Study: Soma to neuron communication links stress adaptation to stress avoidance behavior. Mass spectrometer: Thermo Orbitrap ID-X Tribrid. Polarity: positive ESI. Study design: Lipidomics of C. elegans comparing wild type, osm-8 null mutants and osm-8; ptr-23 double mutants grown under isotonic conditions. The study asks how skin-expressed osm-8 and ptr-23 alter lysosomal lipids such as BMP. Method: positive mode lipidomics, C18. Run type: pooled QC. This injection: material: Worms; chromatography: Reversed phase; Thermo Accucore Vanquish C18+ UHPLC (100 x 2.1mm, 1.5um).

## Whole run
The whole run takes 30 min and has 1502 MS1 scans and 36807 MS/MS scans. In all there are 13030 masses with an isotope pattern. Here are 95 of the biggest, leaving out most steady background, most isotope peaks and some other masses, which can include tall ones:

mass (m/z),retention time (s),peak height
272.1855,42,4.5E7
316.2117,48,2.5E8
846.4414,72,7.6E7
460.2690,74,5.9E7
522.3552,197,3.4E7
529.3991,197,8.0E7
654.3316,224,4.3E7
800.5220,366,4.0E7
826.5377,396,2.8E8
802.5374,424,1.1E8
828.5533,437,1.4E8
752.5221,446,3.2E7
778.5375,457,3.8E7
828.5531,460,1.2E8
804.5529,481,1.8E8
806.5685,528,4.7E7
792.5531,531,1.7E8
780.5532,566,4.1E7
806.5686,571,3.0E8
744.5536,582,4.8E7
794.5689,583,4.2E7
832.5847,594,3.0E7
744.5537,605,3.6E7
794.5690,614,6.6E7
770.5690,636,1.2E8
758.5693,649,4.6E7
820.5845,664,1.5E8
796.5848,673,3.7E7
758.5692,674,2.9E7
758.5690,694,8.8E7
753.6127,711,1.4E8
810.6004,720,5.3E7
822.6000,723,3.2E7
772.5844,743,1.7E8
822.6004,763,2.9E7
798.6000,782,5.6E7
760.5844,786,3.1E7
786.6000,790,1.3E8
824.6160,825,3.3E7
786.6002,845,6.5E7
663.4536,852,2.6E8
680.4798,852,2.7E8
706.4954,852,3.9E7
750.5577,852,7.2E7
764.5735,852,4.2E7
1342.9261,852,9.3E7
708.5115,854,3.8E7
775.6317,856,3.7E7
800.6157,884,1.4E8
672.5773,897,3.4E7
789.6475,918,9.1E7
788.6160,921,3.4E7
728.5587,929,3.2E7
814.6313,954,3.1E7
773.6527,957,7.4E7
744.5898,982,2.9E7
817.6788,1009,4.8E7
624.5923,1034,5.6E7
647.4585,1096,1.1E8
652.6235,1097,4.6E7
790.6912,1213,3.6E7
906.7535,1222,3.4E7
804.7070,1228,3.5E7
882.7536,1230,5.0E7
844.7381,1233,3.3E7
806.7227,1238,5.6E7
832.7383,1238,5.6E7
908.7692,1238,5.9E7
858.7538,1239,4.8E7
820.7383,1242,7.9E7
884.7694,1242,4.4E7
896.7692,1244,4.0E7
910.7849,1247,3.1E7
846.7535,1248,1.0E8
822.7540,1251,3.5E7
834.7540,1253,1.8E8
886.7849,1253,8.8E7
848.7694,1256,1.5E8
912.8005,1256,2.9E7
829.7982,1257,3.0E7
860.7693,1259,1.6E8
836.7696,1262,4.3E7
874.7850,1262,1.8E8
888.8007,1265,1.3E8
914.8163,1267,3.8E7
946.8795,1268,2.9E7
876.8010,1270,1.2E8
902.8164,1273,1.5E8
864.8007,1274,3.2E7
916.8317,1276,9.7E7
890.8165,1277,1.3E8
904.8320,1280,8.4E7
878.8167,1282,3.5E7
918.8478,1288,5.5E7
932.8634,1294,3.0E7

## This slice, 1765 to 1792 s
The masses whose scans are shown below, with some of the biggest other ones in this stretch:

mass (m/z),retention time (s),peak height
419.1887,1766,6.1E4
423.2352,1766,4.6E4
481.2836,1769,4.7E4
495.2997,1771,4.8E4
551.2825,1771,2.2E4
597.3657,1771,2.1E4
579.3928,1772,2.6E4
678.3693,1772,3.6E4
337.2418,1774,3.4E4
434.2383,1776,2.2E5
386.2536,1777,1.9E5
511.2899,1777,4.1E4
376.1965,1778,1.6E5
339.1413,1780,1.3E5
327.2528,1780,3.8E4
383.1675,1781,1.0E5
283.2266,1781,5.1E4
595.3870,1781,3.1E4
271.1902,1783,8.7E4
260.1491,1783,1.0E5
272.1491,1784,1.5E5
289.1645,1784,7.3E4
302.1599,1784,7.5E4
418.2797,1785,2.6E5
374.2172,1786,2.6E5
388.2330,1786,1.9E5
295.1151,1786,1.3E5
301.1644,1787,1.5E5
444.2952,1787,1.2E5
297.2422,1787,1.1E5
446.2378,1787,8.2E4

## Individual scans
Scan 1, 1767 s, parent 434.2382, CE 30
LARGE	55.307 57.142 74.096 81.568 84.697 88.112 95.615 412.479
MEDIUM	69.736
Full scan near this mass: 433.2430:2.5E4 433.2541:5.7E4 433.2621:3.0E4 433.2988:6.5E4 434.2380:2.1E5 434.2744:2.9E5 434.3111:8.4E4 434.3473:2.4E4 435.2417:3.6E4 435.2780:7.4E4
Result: Best ion formula, uncertain: C20H36NO9+. A better scan would help confirm this. Much of the strong signal is not assigned to this ion. The spectrum may be mixed.

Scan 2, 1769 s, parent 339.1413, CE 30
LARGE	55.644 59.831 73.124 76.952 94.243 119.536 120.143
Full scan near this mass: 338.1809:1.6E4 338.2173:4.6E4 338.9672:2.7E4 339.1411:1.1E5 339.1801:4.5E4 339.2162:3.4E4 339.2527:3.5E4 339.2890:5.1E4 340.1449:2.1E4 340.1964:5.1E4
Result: The ion is C15H24NaO7+. This ion alone may not settle the call. Much of the strong signal is not assigned to this ion. The spectrum may be mixed.

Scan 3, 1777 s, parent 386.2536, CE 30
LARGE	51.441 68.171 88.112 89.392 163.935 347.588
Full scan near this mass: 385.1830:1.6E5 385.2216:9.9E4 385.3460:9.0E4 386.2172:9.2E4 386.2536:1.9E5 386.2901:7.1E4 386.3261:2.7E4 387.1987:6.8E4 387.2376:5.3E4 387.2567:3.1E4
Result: Best ion formula, uncertain: C20H36NO6+. A better scan would help confirm this. Much of the strong signal is not assigned to this ion. The spectrum may be mixed.

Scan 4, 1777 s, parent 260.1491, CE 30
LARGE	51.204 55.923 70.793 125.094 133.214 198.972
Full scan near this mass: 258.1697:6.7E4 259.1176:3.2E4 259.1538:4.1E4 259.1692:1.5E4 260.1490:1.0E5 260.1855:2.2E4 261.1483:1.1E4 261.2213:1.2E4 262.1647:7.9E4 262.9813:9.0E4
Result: Best ion formula, uncertain: C12H22NO5+. A better scan would help confirm this. Much of the strong signal is not assigned to this ion.

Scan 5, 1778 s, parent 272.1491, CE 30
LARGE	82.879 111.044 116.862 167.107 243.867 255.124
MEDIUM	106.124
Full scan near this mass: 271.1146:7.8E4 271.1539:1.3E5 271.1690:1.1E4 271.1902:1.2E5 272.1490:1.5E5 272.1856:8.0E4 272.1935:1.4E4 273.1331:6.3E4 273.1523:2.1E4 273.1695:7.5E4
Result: Best ion formula, uncertain: C13H22NO5+. A better scan would help confirm this.

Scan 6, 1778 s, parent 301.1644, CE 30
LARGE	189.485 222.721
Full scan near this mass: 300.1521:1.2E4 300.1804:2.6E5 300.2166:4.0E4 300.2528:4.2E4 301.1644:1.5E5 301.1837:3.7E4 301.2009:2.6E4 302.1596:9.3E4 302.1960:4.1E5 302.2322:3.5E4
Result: Best ion formula, uncertain: C15H25O6+. This ion alone may not settle the call. Much of the strong signal is not assigned to this ion.

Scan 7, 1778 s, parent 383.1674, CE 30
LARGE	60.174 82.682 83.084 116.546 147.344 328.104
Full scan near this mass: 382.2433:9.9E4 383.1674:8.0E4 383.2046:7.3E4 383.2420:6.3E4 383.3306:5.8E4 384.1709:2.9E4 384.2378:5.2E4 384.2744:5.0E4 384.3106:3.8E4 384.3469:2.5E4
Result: Best ion formula, uncertain: C17H28NaO8+. This ion alone may not settle the call. Much of the strong signal is not assigned to this ion. The spectrum may be mixed.

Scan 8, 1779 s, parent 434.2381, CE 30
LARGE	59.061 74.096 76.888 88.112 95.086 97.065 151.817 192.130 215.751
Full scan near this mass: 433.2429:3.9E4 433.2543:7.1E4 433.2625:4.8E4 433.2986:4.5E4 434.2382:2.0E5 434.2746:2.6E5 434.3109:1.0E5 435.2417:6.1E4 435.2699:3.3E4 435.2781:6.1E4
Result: Best ion formula, uncertain: C20H36NO9+. A better scan would help confirm this. The spectrum may be mixed.
Peak formulas, by exact mass: 74.096 C4H12N+ | 88.112 C5H14N+ | 95.086 C7H11+ | 97.065 C6H9O+

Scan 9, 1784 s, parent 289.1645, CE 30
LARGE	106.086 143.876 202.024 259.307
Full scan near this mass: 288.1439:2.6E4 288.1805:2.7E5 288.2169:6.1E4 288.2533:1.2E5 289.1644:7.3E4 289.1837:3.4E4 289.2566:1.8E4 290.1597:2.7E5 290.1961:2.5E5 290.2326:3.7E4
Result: Best ion formula, uncertain: C14H25O6+. This ion alone may not settle the call. Much of the strong signal is not assigned to this ion.

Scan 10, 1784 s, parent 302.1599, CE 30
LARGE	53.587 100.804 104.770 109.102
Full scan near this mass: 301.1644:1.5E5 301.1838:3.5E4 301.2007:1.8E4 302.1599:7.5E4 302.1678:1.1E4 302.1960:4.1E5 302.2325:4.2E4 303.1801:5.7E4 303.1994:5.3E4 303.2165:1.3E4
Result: The ion is C14H24NO6+. A better scan would help confirm this. Much of the strong signal is not assigned to this ion. The spectrum may be mixed.

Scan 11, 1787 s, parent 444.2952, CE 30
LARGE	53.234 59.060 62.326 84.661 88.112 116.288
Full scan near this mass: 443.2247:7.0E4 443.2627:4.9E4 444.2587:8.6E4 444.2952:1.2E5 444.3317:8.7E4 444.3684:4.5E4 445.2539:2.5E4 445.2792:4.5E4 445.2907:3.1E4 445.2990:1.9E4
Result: Best ion formula, uncertain: C23H42NO7+. A better scan would help confirm this. Much of the strong signal is not assigned to this ion. The spectrum may be mixed.

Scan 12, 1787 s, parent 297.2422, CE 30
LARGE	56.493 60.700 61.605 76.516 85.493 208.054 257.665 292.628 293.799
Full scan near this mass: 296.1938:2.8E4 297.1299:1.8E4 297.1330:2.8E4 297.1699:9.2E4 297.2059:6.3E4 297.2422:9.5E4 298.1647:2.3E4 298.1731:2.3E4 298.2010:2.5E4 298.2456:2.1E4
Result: The ion is C18H33O3+. A better scan would help confirm this. Much of the strong signal is not assigned to this ion. The spectrum may be mixed.

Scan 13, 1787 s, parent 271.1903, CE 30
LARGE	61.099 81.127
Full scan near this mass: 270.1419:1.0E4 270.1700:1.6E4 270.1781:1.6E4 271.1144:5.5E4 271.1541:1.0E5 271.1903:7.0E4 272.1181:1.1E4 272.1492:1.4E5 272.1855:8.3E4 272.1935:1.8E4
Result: Best ion formula, uncertain: C15H27O4+. A better scan would help confirm this. Much of the strong signal is not assigned to this ion. The spectrum may be mixed.

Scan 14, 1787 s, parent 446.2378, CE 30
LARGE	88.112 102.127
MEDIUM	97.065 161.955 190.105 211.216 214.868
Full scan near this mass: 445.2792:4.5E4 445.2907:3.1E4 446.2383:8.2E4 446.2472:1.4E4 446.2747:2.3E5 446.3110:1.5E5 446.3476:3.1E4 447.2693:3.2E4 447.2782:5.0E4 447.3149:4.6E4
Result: Low-mass fragments fit 102.127 C6H16N+, 97.065 C6H9O+, 88.112 C5H14N+. No formula scored well. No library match. The spectrum may be mixed.

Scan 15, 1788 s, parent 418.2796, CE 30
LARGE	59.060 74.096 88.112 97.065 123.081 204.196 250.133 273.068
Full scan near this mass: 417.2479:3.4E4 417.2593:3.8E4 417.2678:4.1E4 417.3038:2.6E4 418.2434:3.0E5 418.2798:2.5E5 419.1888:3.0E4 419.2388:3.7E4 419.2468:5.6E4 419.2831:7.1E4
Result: Best ion formula, uncertain: C21H40NO7+. A better scan would help confirm this. The spectrum may be mixed.
Peak formulas, by exact mass: 74.096 C4H12N+ | 88.112 C5H14N+ | 97.065 C6H9O+ | 123.081 C8H11O+ | 204.196 C11H26NO2+

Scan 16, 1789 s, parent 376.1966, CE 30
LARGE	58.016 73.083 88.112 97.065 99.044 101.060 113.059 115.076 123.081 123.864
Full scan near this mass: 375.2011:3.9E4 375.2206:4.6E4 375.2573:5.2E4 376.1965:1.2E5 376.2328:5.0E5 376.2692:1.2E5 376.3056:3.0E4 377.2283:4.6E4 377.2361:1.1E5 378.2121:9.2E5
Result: Best ion formula, uncertain: C17H30NO8+. The spectrum may be mixed.
Peak formulas, by exact mass: 97.065 C6H9O+ | 99.044 C5H7O2+ | 101.060 C5H9O2+ | 113.059 C6H9O2+ | 115.076 C6H11O2+ | 123.081 C8H11O+

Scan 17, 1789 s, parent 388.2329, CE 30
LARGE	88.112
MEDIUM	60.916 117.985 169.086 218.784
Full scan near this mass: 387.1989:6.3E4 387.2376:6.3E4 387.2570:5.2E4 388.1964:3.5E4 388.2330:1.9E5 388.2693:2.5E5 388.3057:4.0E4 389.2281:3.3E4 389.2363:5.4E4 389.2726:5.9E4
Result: Best ion formula, uncertain: C19H34NO7+. A better scan would help confirm this. The spectrum may be mixed.
Peak formulas, by exact mass: 88.112 C5H14N+ | 169.086 C9H13O3+

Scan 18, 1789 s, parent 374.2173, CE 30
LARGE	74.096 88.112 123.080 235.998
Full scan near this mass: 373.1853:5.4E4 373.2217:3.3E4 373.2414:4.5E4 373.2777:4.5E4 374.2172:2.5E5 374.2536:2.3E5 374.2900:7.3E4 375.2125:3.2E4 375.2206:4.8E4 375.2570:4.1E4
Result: Best ion formula, uncertain: C18H32NO7+. The spectrum may be mixed.
Peak formulas, by exact mass: 74.096 C4H12N+ | 88.112 C5H14N+ | 123.080 C8H11O+

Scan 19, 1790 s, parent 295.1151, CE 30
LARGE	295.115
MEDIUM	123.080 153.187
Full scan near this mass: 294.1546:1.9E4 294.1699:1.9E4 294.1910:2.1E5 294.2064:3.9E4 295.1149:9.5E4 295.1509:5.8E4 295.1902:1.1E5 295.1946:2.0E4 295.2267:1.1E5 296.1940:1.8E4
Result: Likely formula C13H20O6 ([M+Na]+, ion C13H20NaO6+). This ion alone may not settle the call. The spectrum may be mixed.
Peak formulas, by exact mass: 123.080 C8H11O+ | 295.115 C13H20NaO6+ (precursor)

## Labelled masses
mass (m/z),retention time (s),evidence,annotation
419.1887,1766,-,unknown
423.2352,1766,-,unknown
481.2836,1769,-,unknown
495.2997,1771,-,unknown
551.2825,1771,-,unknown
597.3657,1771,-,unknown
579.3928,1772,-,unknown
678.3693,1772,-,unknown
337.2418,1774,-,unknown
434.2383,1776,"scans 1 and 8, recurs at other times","tentatively C20H36NO9+ (the spectrum may be mixed) (perhaps background, or a peak's tail)"
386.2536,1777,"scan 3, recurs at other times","tentatively C20H36NO6+ (the spectrum may be mixed) (perhaps background, or a peak's tail)"
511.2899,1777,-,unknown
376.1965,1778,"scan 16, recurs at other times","tentatively C17H30NO8+ (the spectrum may be mixed) (perhaps background, or a peak's tail)"
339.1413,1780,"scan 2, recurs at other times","probably C15H24NaO7+ (the spectrum may be mixed) (perhaps background, or a peak's tail)"
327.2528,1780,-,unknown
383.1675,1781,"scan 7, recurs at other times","tentatively C17H28NaO8+ (the spectrum may be mixed) (perhaps background, or a peak's tail)"
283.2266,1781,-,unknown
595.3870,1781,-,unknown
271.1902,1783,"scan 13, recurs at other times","tentatively C15H27O4+ (the spectrum may be mixed) (perhaps background, or a peak's tail)"
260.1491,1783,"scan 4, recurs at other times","tentatively C12H22NO5+ (the spectrum may be mixed) (perhaps background, or a peak's tail)"
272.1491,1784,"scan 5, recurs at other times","tentatively C13H22NO5+ (perhaps background, or a peak's tail)"
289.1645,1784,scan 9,tentatively C14H25O6+ (the spectrum may be mixed)
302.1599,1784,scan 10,probably C14H24NO6+ (the spectrum may be mixed)
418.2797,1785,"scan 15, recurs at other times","tentatively C21H40NO7+ (the spectrum may be mixed) (perhaps background, or a peak's tail)"
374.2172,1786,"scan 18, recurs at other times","tentatively C18H32NO7+ (the spectrum may be mixed) (perhaps background, or a peak's tail)"
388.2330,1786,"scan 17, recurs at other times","tentatively C19H34NO7+ (the spectrum may be mixed) (perhaps background, or a peak's tail)"
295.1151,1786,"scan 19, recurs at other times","probably C13H20O6 [M+Na]+ (the spectrum may be mixed) (perhaps background, or a peak's tail)"
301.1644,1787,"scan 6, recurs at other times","tentatively C15H25O6+ (the spectrum may be mixed) (perhaps background, or a peak's tail)"
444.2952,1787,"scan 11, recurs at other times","tentatively C23H42NO7+ (the spectrum may be mixed) (perhaps background, or a peak's tail)"
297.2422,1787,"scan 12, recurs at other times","probably C18H33O3+ (the spectrum may be mixed) (perhaps background, or a peak's tail)"
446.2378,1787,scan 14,unknown